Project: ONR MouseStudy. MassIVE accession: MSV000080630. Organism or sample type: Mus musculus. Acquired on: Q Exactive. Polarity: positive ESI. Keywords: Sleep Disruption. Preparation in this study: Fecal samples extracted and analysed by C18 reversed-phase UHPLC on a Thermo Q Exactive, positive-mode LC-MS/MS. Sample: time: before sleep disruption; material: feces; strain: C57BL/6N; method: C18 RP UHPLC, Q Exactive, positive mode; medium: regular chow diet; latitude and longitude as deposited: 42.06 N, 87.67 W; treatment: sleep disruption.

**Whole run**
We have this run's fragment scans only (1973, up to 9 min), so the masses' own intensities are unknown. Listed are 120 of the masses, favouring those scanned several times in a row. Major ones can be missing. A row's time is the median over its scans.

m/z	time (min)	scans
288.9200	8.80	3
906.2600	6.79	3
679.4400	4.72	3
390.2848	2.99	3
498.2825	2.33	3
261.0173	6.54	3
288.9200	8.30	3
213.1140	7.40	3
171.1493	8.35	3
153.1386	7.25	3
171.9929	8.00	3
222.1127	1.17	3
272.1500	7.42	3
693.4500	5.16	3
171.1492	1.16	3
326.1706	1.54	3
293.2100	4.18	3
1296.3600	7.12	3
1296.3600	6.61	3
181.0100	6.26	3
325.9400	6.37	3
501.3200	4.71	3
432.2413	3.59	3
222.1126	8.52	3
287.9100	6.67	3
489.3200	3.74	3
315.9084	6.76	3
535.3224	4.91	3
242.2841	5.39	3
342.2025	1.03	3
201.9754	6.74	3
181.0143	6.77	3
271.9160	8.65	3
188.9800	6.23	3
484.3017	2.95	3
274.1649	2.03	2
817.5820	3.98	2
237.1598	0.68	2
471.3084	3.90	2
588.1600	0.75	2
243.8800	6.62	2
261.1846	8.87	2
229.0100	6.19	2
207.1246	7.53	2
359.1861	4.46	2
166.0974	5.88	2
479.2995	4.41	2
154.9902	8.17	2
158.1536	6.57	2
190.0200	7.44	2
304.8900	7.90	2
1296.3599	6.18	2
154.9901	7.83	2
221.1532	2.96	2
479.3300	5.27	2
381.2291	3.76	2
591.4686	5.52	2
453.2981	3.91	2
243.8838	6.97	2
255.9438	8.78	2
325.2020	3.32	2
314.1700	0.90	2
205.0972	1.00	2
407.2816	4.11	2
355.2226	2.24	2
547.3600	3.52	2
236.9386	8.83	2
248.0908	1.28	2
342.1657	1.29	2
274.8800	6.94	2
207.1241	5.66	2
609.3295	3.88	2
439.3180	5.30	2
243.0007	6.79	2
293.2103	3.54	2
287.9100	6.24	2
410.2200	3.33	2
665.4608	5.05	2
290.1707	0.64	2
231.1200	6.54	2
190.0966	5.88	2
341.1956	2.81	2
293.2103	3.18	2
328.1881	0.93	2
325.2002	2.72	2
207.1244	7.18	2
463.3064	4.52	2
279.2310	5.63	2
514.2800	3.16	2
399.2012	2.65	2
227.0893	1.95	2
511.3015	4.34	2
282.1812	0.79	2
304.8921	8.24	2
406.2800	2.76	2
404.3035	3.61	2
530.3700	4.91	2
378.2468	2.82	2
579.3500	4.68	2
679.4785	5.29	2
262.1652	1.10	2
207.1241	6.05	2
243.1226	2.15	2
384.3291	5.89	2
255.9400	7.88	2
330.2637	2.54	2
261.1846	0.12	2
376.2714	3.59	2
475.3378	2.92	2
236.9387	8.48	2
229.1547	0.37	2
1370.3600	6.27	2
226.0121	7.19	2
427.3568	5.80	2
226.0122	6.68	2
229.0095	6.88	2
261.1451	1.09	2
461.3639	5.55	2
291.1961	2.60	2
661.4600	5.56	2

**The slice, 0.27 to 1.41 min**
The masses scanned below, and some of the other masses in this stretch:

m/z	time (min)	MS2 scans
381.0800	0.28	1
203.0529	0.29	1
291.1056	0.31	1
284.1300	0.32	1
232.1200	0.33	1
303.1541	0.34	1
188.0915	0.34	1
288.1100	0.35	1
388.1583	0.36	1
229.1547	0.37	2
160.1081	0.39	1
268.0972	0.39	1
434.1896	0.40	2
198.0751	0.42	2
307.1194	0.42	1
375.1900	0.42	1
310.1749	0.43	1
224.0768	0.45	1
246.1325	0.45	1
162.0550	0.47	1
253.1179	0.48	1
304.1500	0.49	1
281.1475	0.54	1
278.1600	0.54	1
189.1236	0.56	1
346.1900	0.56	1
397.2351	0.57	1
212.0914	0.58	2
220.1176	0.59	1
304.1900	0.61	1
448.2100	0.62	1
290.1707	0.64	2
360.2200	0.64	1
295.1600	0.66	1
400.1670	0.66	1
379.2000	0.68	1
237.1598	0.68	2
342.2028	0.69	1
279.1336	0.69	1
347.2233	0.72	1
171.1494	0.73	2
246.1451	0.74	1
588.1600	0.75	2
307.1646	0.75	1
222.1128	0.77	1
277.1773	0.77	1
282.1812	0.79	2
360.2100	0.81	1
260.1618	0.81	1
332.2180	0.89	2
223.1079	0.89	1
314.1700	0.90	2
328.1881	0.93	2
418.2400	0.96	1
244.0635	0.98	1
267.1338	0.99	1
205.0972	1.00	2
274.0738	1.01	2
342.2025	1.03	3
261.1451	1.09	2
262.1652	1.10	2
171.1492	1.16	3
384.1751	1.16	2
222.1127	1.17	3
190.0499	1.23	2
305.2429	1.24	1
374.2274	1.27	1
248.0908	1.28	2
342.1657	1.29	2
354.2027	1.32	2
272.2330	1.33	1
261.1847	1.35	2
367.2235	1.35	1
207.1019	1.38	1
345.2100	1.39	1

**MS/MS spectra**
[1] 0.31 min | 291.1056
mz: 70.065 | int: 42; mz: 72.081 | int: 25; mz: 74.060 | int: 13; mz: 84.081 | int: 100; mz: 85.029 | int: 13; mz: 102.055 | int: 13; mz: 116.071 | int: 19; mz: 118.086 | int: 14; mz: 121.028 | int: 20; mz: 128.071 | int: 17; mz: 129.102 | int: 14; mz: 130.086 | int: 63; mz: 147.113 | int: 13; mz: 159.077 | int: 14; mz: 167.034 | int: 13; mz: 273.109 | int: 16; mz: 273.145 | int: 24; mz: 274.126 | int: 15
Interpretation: Low-mass fragments fit 118.086 C5H12NO2+, 116.071 C5H10NO2+, 102.055 C4H8NO2+, 85.029 C4H5O2+, 84.081 C5H10N+, 74.060 C3H8NO+, 72.081 C4H10N+, 70.065 C4H8N+. No confident formula. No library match.

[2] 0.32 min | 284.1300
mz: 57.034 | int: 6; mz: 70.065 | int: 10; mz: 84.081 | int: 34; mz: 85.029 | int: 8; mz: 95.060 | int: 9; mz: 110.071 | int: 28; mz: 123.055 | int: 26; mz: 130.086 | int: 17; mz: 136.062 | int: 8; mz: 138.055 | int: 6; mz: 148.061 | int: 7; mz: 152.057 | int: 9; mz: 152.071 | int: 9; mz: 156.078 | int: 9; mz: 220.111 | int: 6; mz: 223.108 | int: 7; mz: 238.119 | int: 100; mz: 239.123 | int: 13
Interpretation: Low-mass fragments fit 152.071 C8H10NO2+, 138.055 C7H8NO2+, 85.029 C4H5O2+, 84.081 C5H10N+, 70.065 C4H8N+, 57.034 C3H5O+. No confident formula. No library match.

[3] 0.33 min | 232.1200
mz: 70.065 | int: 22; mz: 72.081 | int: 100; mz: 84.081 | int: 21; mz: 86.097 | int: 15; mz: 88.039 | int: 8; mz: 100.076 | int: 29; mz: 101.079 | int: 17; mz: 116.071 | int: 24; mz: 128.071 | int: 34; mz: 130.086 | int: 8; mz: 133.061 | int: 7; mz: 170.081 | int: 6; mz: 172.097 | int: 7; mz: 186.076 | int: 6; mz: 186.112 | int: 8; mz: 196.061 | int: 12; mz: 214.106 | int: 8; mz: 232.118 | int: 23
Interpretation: Low-mass fragments fit 88.039 C3H6NO2+, 86.097 C5H12N+, 84.081 C5H10N+, 72.081 C4H10N+, 70.065 C4H8N+. No confident formula. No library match.

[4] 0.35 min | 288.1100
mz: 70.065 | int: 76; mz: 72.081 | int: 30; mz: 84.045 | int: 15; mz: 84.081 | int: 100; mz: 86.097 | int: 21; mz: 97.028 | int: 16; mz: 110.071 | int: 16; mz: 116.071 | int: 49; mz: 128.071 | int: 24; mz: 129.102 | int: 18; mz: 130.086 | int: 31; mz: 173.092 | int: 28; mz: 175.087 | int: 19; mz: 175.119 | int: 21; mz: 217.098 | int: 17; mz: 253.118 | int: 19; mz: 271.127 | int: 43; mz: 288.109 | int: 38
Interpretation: Low-mass fragments fit 116.071 C5H10NO2+, 86.097 C5H12N+, 84.081 C5H10N+, 84.045 C4H6NO+, 72.081 C4H10N+, 70.065 C4H8N+. Candidate ion formulas, none certain: C11H19N3O4P+, score 0.16. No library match.

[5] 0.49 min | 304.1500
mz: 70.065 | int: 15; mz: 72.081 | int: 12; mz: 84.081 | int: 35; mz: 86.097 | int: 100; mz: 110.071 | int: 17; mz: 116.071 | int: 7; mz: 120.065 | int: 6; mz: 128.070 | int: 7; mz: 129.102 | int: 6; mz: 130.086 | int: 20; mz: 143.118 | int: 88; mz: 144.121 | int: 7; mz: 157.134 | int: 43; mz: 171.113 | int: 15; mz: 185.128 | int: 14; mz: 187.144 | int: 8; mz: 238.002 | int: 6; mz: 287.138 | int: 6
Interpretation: Ion C12H22N3O6+, likely [M+H]+ of C12H21N3O6; structure open. (p = 0.98).
Assigned peaks: 187.144: C9H19N2O2+ (C3H3NO4 lost); 185.128: C9H17N2O2+ (C3H5NO4 lost); 171.113: C8H15N2O2+ (C4H7NO4 lost); 157.134: C8H17N2O+ (C4H5NO5 lost); 143.118: C7H15N2O+ (C5H7NO5 lost); 130.086: C6H12NO2+ (C6H10N2O4 lost); 129.102: C6H13N2O+ (C6H9NO5 lost); 128.070: C6H10NO2+ (C6H12N2O4 lost); 120.065: C4H10NO3+ (C8H12N2O3 lost); 116.071: C5H10NO2+ (C7H12N2O4 lost); 110.071: C5H8N3+ (C7H14O6 lost); 86.097: C5H12N+; 84.081: C5H10N+; 72.081: C4H10N+; 70.065: C4H8N+
Candidates for C12H21N3O6 [M+H]+, with the chance of each: Gly-Ile-Asp, CCC(C)C(NC(=O)CN)C(=O)NC(CC(=O)O)C(=O)O: 0.10; Gly-Leu-Asp, CC(C)CC(NC(=O)CN)C(=O)NC(CC(=O)O)C(=O)O: 0.06; something else: 0.84

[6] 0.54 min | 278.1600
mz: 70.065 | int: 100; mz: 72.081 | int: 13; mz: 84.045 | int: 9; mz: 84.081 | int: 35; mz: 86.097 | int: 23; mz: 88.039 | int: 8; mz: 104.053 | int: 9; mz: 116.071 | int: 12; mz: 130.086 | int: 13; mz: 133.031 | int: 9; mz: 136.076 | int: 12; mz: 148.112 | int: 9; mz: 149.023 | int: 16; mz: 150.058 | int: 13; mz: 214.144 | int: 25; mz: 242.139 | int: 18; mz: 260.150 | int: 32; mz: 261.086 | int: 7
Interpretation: Tentative composition C12H24NO6+. (p = 0.50).
Assigned peaks: 260.150: C12H22NO5+ (H2O lost); 242.139: C12H20NO4+ (2 H2O lost); 214.144: C11H20NO3+ (CH2O2 + H2O lost); 149.023: C8H5O3+; 148.112: C10H14N+; 136.076: C8H10NO+; 130.086: C6H12NO2+ (C6H12O4 lost); 116.071: C5H10NO2+ (C7H14O4 lost); 88.039: C3H6NO2+ (C9H18O4 lost); 86.097: C5H12N+ (C7H12O6 lost); 84.081: C5H10N+ (C7H14O6 lost); 84.045: C4H6NO+ (C8H18O5 lost); 72.081: C4H10N+; 70.065: C4H8N+

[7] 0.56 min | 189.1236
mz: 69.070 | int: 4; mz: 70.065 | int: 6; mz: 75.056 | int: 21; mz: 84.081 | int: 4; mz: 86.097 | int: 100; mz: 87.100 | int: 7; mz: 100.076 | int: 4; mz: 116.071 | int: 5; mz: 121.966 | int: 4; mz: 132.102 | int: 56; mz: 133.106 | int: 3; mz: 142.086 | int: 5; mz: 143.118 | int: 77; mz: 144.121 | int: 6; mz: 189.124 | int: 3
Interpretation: Ion C8H17N2O3+, likely [M+H]+ of C8H16N2O3; structure open. (p = 0.95). Likely class: Carboxylic acids and derivatives.
Assigned peaks: 189.124: precursor; 143.118: C7H15N2O+ (CH2O2 lost); 142.086: C7H12NO2+ (CH5NO lost); 132.102: C6H14NO2+ (C2H3NO lost); 116.071: C5H10NO2+ (C3H7NO lost); 100.076: C5H10NO+ (C3H7NO2 lost); 86.097: C5H12N+ (C3H5NO3 lost); 75.056: C2H7N2O+ (C6H10O2 lost); 70.065: C4H8N+ (C4H9NO3 lost)
Candidates for C8H16N2O3 [M+H]+, with the chance of each: Gly-Ile, CCC(C)C(NC(=O)CN)C(=O)O: 0.15; Gly-Leu, CC(C)CC(NC(=O)CN)C(=O)O: 0.12; something else: 0.73

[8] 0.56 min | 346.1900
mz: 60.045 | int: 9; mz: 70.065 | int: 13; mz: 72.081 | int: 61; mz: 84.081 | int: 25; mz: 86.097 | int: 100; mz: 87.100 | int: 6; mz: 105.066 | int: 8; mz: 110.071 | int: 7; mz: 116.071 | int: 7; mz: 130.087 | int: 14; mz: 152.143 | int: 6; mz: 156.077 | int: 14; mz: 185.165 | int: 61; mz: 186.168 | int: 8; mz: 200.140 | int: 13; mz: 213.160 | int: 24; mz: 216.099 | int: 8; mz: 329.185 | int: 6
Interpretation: Low-mass fragments fit 152.143 C10H18N+, 130.087 C6H12NO2+, 116.071 C5H10NO2+, 105.066 C3H9N2O2+, 86.097 C5H12N+, 84.081 C5H10N+, 72.081 C4H10N+, 70.065 C4H8N+, 60.045 C2H6NO+. No confident formula. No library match.

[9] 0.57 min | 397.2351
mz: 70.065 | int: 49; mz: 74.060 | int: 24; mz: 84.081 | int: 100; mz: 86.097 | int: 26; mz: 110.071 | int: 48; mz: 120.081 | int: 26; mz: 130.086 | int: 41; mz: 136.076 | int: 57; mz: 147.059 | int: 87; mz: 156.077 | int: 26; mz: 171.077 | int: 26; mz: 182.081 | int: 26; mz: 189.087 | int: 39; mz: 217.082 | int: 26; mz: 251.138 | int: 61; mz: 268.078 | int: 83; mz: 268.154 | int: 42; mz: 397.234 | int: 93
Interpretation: Low-mass fragments fit 120.081 C8H10N+, 86.097 C5H12N+, 84.081 C5H10N+, 74.060 C3H8NO+, 70.065 C4H8N+. No confident formula. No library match.

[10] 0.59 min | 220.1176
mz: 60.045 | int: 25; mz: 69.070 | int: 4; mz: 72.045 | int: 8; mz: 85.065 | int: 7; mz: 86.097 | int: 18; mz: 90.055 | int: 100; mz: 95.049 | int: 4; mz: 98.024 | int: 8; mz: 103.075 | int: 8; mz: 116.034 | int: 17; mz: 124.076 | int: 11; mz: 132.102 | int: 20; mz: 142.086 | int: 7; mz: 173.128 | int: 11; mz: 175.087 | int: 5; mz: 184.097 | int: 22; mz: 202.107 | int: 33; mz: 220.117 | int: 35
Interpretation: Tentative: pantothenic acid (C9H17NO5, [M+H]+), CC(C)(CO)C(O)C(O)=NCCC(=O)O, or a close isomer. (Organooxygen compounds).
Assigned peaks: 220.117: precursor; 202.107: C9H16NO4+ (H2O lost); 184.097: C9H14NO3+ (2 H2O lost); 142.086: C7H12NO2+ (C2H6O3 lost); 124.076: C7H10NO+; 116.034: C4H6NO3+ (C5H12O2 lost); 103.075: C5H11O2+ (C4H7NO3 lost); 98.024: C4H4NO2+; 95.049: C6H7O+; 90.055: C3H8NO2+ (C6H10O3 lost); 86.097: C5H12N+ (C4H6O5 lost); 85.065: C5H9O+ (C4H9NO4 lost); 72.045: C3H6NO+ (C6H12O4 lost); 69.070: C5H9+ (C4H9NO5 lost)

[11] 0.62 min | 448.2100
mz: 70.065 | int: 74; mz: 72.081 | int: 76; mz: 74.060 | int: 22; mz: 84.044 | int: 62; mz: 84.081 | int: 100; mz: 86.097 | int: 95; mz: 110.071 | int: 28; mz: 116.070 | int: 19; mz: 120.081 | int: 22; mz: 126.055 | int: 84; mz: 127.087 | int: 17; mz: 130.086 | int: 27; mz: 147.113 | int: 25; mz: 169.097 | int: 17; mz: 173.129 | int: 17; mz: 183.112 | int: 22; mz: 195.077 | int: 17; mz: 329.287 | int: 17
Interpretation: Low-mass fragments fit 147.113 C6H15N2O2+, 120.081 C8H10N+, 116.070 C5H10NO2+, 86.097 C5H12N+, 84.081 C5H10N+, 84.044 C4H6NO+, 74.060 C3H8NO+, 72.081 C4H10N+, 70.065 C4H8N+. Candidate ion formulas, none certain: C19H34N3O7S+, score 0.15. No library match.

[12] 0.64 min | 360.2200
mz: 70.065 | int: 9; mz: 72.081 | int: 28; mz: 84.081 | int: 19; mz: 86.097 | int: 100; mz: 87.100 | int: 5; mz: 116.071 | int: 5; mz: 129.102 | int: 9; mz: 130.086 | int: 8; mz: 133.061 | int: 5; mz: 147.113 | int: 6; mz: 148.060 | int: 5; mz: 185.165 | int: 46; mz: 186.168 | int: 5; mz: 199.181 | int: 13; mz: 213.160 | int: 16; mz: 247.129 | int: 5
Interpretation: Low-mass fragments fit 147.113 C6H15N2O2+, 116.071 C5H10NO2+, 86.097 C5H12N+, 84.081 C5H10N+, 72.081 C4H10N+, 70.065 C4H8N+. No confident formula. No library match.

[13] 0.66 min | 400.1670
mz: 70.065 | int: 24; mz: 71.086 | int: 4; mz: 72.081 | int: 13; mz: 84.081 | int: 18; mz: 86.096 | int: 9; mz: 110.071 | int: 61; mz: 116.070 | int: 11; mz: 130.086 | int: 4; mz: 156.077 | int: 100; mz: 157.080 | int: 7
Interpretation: Low-mass fragments fit 116.070 C5H10NO2+, 86.096 C5H12N+, 84.081 C5H10N+, 72.081 C4H10N+, 70.065 C4H8N+. No confident formula. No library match.

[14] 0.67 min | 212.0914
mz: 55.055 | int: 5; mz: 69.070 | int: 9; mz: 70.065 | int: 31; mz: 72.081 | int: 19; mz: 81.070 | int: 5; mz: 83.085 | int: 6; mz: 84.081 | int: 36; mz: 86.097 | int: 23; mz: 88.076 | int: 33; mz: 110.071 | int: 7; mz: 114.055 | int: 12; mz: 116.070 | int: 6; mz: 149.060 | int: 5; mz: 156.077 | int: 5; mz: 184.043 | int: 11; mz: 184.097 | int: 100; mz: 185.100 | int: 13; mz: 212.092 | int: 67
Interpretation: Composition C10H14NO4+; not identified further. (p = 1.00).
Assigned peaks: 212.092: precursor; 184.097: C9H14NO3+ (CO lost); 149.060: C9H9O2+ (CH5NO2 lost); 116.070: C5H10NO2+ (C5H4O2 lost); 114.055: C5H8NO2+ (C5H6O2 lost); 88.076: C4H10NO+ (C6H4O3 lost); 84.081: C5H10N+ (C5H4O4 lost); 83.085: C6H11+ (C4H3NO4 lost); 81.070: C6H9+ (C4H5NO4 lost); 72.081: C4H10N+ (C6H4O4 lost); 70.065: C4H8N+ (C6H6O4 lost); 69.070: C5H9+ (C5H5NO4 lost); 55.055: C4H7+ (C6H7NO4 lost)

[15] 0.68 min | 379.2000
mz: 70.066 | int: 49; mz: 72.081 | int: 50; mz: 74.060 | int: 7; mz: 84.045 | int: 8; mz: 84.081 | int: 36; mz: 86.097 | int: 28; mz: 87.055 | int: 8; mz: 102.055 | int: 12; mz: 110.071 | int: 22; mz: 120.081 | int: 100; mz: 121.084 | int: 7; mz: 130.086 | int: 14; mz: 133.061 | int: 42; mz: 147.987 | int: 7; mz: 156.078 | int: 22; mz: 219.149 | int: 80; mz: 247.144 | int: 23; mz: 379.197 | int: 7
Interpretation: Tentative composition C18H27N4O5+. (p = 0.64).
Assigned peaks: 379.197: precursor; 247.144: C14H19N2O2+ (C4H8N2O3 lost); 219.149: C13H19N2O+ (C5H8N2O4 lost); 156.078: C6H10N3O2+; 133.061: C4H9N2O3+; 130.086: C6H12NO2+; 120.081: C8H10N+; 110.071: C5H8N3+; 102.055: C4H8NO2+; 87.055: C3H7N2O+; 86.097: C5H12N+; 84.081: C5H10N+; 84.045: C4H6NO+; 74.060: C3H8NO+; 72.081: C4H10N+; 70.066: C4H8N+

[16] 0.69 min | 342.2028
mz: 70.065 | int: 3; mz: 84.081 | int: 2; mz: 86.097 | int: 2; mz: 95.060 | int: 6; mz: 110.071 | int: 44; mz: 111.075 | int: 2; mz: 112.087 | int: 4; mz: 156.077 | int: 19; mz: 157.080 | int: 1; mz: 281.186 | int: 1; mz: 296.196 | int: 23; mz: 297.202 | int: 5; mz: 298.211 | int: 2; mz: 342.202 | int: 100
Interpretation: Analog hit: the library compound | CCCCCCCCC(=O)NC(Cc1c[nH]cn1)C(=O)O | [M+H]+ | delta +46.0055 | +CH2O2. (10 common, 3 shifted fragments) Ion C16H28N3O5+, neutral C16H27N3O5. The formula is firmer than the structure.
Assigned peaks: 342.202: precursor; 298.211: C15H28N3O3+ (CO2 lost); 296.196: C15H26N3O3+ (CH2O2 lost); 281.186: C15H25N2O3+ (CH3NO2 lost); 156.077: C6H10N3O2+ (C10H18O3 lost); 112.087: C5H10N3+; 110.071: C5H8N3+; 95.060: C5H7N2+; 86.097: C5H12N+; 84.081: C5H10N+; 70.065: C4H8N+

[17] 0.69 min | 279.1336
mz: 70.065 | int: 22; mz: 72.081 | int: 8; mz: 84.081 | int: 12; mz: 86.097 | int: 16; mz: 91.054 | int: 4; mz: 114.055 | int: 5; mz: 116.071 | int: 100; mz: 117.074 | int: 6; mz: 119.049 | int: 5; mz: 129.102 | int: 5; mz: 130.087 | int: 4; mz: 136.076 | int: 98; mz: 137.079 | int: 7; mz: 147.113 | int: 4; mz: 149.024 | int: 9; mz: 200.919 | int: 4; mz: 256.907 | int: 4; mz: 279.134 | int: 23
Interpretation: Putatively tyrosyl-proline (C14H18N2O4, [M+H]+): NC(Cc1ccc(O)cc1)C(=O)N1CCCC1C(=O)O.
Assigned peaks: 279.134: precursor; 149.024: C8H5O3+ (C6H14N2O lost); 136.076: C8H10NO+ tyrosine immonium; 119.049: C8H7O+ (C6H12N2O3 lost); 116.071: C5H10NO2+ (C9H9NO2 lost); 114.055: C5H8NO2+ (C9H11NO2 lost); 91.054: C7H7+ benzyl/tropylium; 86.097: C5H12N+ (C9H7NO4 lost); 84.081: C5H10N+ (C9H9NO4 lost); 72.081: C4H10N+; 70.065: C4H8N+ pyrrolinium (proline/pyrrolidine immonium)

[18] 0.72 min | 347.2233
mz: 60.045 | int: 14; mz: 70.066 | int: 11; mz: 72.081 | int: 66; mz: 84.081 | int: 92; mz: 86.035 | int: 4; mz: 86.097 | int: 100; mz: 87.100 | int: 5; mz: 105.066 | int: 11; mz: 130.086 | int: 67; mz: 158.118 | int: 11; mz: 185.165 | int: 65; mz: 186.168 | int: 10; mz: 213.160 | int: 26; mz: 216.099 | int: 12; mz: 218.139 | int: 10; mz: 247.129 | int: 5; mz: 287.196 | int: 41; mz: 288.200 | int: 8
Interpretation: Low-mass fragments fit 105.066 C3H9N2O2+, 86.097 C5H12N+, 84.081 C5H10N+, 72.081 C4H10N+, 70.066 C4H8N+, 60.045 C2H6NO+. No confident formula. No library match.

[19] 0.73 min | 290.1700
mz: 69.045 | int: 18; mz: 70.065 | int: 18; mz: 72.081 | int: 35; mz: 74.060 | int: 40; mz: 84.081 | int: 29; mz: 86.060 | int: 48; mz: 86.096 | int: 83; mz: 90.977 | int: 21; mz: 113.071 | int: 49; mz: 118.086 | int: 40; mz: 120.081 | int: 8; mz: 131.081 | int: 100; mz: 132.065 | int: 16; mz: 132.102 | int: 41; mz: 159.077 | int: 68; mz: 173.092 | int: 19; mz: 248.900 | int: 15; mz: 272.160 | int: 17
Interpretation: Ion C12H24N3O5+, likely [M+H]+ of C12H23N3O5; structure open. (p = 0.95). Likely class: Carboxylic acids and derivatives.
Assigned peaks: 272.160: C12H22N3O4+ (H2O lost); 173.092: C7H13N2O3+ (C5H11NO2 lost); 159.077: C6H11N2O3+ (C6H13NO2 lost); 132.102: C6H14NO2+ (C6H10N2O3 lost); 132.065: C5H10NO3+ (C7H14N2O2 lost); 131.081: C5H11N2O2+ (C7H13NO3 lost); 120.081: C8H10N+; 118.086: C5H12NO2+ (C7H12N2O3 lost); 113.071: C5H9N2O+ (C7H15NO4 lost); 86.096: C5H12N+; 86.060: C4H8NO+; 84.081: C5H10N+; 74.060: C3H8NO+; 72.081: C4H10N+; 70.065: C4H8N+; 69.045: C3H5N2+
Candidates for C12H23N3O5 [M+H]+, with the chance of each: Gly-Thr-Leu, CC(C)CC(NC(=O)C(NC(=O)CN)C(C)O)C(=O)O: 0.14; Gly-Thr-Ile, CCC(C)C(NC(=O)C(NC(=O)CN)C(C)O)C(=O)O: 0.03; something else: 0.83

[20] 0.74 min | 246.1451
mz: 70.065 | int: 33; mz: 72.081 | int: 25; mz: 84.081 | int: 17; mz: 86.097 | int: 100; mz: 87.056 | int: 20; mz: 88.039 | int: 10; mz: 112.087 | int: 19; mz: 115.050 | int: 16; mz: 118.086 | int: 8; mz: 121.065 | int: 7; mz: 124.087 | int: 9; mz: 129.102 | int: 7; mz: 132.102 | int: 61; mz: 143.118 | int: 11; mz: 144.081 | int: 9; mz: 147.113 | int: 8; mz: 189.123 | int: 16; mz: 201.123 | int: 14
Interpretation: Ion C10H20N3O4+, likely [M+H]+ of C10H19N3O4; structure open. (p = 0.96).
Assigned peaks: 201.123: C9H17N2O3+ (CH3NO lost); 189.123: C8H17N2O3+ (C2H3NO lost); 147.113: C6H15N2O2+ (C4H5NO2 lost); 143.118: C7H15N2O+ (C3H5NO3 lost); 132.102: C6H14NO2+ (C4H6N2O2 lost); 129.102: C6H13N2O+ (C4H7NO3 lost); 124.087: C6H10N3+ (C4H10O4 lost); 121.065: C8H9O+; 118.086: C5H12NO2+ (C5H8N2O2 lost); 115.050: C4H7N2O2+ (C6H13NO2 lost); 112.087: C5H10N3+ (C5H10O4 lost); 88.039: C3H6NO2+ (C7H14N2O2 lost); 87.056: C3H7N2O+ (C7H13NO3 lost); 86.097: C5H12N+ (C5H8N2O4 lost); 84.081: C5H10N+ (C5H10N2O4 lost); 72.081: C4H10N+ (C6H10N2O4 lost); 70.065: C4H8N+ (C6H12N2O4 lost)
Candidates for C10H19N3O4 [M+H]+, with the chance of each: Gly-Gly-Ile, CCC(C)C(NC(=O)CNC(=O)CN)C(=O)O: 0.11; Gly-Gly-Leu, CC(C)CC(NC(=O)CNC(=O)CN)C(=O)O: 0.07; something else: 0.82

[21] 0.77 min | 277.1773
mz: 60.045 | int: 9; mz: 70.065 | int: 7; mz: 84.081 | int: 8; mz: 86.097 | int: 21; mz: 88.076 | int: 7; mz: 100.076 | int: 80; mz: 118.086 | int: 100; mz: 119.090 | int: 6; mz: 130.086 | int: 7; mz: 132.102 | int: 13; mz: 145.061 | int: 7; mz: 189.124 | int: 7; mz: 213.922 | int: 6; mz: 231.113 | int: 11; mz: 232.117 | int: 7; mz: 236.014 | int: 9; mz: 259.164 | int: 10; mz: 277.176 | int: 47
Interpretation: Ion C12H25N2O5+, likely [M+H]+ of C12H24N2O5; structure open. (p = 0.97). Likely class: Carboxylic acids and derivatives.
Assigned peaks: 277.176: precursor; 259.164: C12H23N2O4+ (H2O lost); 232.117: C10H18NO5+ (C2H7N lost); 189.124: C8H17N2O3+ (C4H8O2 lost); 145.061: C5H9N2O3+ (C7H16O2 lost); 132.102: C6H14NO2+ (C6H11NO3 lost); 130.086: C6H12NO2+ (C6H13NO3 lost); 118.086: C5H12NO2+ (C7H13NO3 lost); 100.076: C5H10NO+ (C7H15NO4 lost); 88.076: C4H10NO+ (C8H15NO4 lost); 86.097: C5H12N+ (C7H13NO5 lost); 84.081: C5H10N+ (C7H15NO5 lost); 70.065: C4H8N+; 60.045: C2H6NO+

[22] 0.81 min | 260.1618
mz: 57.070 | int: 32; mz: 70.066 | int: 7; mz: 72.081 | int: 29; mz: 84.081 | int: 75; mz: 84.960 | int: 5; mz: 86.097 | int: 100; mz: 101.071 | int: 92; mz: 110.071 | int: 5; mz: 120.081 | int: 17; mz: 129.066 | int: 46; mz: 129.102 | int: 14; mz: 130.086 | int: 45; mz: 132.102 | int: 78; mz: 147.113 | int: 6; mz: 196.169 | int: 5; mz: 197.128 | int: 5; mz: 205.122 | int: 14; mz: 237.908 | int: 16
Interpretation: Ion C11H22N3O4+, likely [M+H]+ of C11H21N3O4; structure open. (p = 0.95). Likely class: Carboxylic acids and derivatives.
Assigned peaks: 197.128: C10H17N2O2+ (CH5NO2 lost); 147.113: C6H15N2O2+ (C5H7NO2 lost); 132.102: C6H14NO2+ (C5H8N2O2 lost); 130.086: C6H12NO2+ (C5H10N2O2 lost); 129.102: C6H13N2O+ (C5H9NO3 lost); 129.066: C5H9N2O2+ (C6H13NO2 lost); 120.081: C8H10N+; 110.071: C5H8N3+ (C6H14O4 lost); 101.071: C4H9N2O+ (C7H13NO3 lost); 86.097: C5H12N+ (C6H10N2O4 lost); 84.081: C5H10N+ (C6H12N2O4 lost); 72.081: C4H10N+ (C7H12N2O4 lost); 70.066: C4H8N+ (C7H14N2O4 lost); 57.070: C4H9+

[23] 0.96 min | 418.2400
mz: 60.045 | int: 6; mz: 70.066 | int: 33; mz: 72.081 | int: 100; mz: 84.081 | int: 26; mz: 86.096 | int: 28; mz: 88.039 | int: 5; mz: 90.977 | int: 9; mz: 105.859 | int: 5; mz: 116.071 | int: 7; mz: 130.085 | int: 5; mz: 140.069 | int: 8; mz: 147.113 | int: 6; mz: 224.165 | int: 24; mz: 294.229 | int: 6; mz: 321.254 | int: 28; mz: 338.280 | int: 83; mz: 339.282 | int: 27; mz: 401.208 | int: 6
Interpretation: Low-mass fragments fit 147.113 C6H15N2O2+, 116.071 C5H10NO2+, 88.039 C3H6NO2+, 86.096 C5H12N+, 84.081 C5H10N+, 72.081 C4H10N+, 70.066 C4H8N+, 60.045 C2H6NO+. No confident formula. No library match.

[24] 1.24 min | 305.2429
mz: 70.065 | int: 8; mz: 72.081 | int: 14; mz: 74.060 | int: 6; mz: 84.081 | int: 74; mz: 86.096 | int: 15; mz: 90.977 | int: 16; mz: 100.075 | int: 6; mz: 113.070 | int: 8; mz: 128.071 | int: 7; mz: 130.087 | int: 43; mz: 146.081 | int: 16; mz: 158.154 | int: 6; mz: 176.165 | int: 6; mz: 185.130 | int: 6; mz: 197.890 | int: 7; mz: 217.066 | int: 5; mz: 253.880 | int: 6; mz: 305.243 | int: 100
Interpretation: Ion C15H33N2O4+, likely [M+H]+ of C15H32N2O4; structure open. (p = 0.86). Likely class: Carboxylic acids and derivatives.
Assigned peaks: 305.243: precursor; 176.165: C9H22NO2+ (C6H11NO2 lost); 158.154: C9H20NO+ (C6H13NO3 lost); 146.081: C6H12NO3+ (C9H21NO lost); 130.087: C6H12NO2+ (C9H21NO2 lost); 128.071: C6H10NO2+; 113.070: C5H9N2O+; 100.075: C5H10NO+; 86.096: C5H12N+; 84.081: C5H10N+; 74.060: C3H8NO+; 72.081: C4H10N+; 70.065: C4H8N+

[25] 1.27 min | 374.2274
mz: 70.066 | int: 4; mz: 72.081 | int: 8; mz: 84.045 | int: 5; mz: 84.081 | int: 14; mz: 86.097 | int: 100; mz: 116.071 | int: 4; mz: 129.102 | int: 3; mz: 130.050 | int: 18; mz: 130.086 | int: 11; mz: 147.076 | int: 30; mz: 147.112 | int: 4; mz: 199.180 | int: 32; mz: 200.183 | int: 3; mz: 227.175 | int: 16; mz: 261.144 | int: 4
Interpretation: [M+H]+ of C17H31N3O6; a weak lead is Ile-Ile-Glu, CCC(C)C(N)C(=O)NC(C(=O)NC(CCC(=O)O)C(=O)O)C(C)CC or something close to it. (p = 0.51).
Assigned peaks: 227.175: C12H23N2O2+ (C5H9NO4 lost); 199.180: C11H23N2O+ (C6H9NO5 lost); 147.076: C5H11N2O3+; 130.086: C6H12NO2+; 130.050: C5H8NO3+; 116.071: C5H10NO2+; 86.097: C5H12N+; 84.081: C5H10N+; 84.045: C4H6NO+; 72.081: C4H10N+; 70.066: C4H8N+
Candidates for C17H31N3O6 [M+H]+, with the chance of each: Ile-Ile-Glu, CCC(C)C(N)C(=O)NC(C(=O)NC(CCC(=O)O)C(=O)O)C(C)CC: 0.16; Leu-Leu-Glu, CC(C)CC(N)C(=O)NC(CC(C)C)C(=O)NC(CCC(=O)O)C(=O)O: 0.10; Ile-Leu-Glu, CCC(C)C(N)C(=O)NC(CC(C)C)C(=O)NC(CCC(=O)O)C(=O)O: 0.07; Leu-Ile-Glu, CCC(C)C(NC(=O)C(N)CC(C)C)C(=O)NC(CCC(=O)O)C(=O)O: 0.05; something else: 0.62

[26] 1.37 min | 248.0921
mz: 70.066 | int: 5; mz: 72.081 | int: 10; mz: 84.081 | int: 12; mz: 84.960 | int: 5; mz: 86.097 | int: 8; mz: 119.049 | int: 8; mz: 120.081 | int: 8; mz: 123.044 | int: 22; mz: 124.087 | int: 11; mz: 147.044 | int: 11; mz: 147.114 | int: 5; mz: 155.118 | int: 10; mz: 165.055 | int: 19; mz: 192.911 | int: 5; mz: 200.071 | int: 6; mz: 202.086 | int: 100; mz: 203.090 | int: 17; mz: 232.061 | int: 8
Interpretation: Ion C13H14NO4+, likely [M+H]+ of C13H13NO4; structure open. (p = 0.83).
Assigned peaks: 232.061: C12H10NO4+ (CH4 lost); 202.086: C12H12NO2+ (CH2O2 lost); 200.071: C12H10NO2+ (CH4O2 lost); 165.055: C9H9O3+ (C4H5NO lost); 147.044: C9H7O2+ (C4H7NO2 lost); 123.044: C7H7O2+ (C6H7NO2 lost); 120.081: C8H10N+ (C5H4O4 lost); 119.049: C8H7O+ (C5H7NO3 lost); 84.081: C5H10N+ (C8H4O4 lost); 70.066: C4H8N+ (C9H6O4 lost)
Candidates for C13H13NO4 [M+H]+, with the chance of each: 2-(but-2-ynoylamino)-3-(4-hydroxyphenyl)propanoic acid, CC#CC(=O)NC(Cc1ccc(O)cc1)C(=O)O: 0.40; something else: 0.60

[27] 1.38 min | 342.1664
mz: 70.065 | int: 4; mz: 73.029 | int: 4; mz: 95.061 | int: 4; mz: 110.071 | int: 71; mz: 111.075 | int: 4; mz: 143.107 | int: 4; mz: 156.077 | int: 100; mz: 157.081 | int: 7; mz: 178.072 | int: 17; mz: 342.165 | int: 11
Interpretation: Candidate ion formulas, none certain: C15H24N3O6+, score 0.44. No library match.

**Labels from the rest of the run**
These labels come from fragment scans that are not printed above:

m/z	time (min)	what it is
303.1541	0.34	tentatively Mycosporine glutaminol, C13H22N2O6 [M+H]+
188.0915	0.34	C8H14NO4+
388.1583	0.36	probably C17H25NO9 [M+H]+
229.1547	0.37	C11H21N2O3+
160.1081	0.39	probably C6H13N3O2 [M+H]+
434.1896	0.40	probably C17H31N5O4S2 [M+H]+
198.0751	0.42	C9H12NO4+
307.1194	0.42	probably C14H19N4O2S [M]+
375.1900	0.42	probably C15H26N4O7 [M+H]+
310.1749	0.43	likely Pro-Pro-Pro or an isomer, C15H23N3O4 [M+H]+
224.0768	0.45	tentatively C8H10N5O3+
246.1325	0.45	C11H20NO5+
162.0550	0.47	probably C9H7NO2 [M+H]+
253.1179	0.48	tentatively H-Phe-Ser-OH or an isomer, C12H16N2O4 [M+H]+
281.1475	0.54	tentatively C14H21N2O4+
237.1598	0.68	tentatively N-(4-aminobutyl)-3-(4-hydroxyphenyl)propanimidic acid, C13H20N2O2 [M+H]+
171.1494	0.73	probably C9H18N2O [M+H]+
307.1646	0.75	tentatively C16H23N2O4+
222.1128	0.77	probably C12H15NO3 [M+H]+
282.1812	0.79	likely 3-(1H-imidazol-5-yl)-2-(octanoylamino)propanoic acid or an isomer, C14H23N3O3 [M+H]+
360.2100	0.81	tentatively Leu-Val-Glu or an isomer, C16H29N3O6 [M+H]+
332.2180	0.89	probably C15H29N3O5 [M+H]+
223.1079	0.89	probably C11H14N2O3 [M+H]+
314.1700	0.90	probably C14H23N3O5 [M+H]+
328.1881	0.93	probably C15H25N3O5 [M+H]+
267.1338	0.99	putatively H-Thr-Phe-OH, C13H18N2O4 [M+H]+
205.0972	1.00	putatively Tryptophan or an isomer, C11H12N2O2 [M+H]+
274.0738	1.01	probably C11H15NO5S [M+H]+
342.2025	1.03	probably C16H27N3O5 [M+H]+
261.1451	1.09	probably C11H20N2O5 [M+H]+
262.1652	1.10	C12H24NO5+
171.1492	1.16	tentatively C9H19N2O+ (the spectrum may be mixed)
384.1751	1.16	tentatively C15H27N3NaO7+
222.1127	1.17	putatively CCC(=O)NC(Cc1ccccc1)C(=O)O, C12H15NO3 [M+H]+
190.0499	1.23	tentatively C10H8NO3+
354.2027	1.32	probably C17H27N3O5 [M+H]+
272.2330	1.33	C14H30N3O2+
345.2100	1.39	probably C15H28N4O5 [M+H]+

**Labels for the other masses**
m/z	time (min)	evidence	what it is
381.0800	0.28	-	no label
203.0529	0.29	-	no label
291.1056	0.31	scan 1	no label
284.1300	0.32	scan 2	no label
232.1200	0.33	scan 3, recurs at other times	no label (perhaps background, or a peak's tail)
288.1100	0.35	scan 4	no label
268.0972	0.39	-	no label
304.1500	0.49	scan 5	probably C12H21N3O6 [M+H]+
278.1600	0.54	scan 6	tentatively C12H24NO6+
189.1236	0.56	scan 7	probably C8H16N2O3 [M+H]+
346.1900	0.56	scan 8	no label
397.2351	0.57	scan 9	no label
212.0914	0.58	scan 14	C10H14NO4+
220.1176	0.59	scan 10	tentatively pantothenic acid or an isomer, C9H17NO5 [M+H]+
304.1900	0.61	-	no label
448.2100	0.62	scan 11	no label
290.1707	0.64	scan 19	probably C12H23N3O5 [M+H]+
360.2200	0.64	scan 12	no label
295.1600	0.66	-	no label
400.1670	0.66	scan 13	no label
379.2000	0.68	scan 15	tentatively C18H27N4O5+
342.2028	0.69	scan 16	probably C16H27N3O5 [M+H]+
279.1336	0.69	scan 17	putatively tyrosyl-proline, C14H18N2O4 [M+H]+
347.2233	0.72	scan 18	no label
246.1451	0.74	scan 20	probably C10H19N3O4 [M+H]+
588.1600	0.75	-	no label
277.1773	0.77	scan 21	probably C12H24N2O5 [M+H]+
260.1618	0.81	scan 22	probably C11H21N3O4 [M+H]+
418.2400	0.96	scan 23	no label
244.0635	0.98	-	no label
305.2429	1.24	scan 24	probably C15H32N2O4 [M+H]+
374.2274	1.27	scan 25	tentatively Ile-Ile-Glu or an isomer, C17H31N3O6 [M+H]+
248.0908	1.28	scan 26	probably C13H13NO4 [M+H]+
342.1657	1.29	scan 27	no label
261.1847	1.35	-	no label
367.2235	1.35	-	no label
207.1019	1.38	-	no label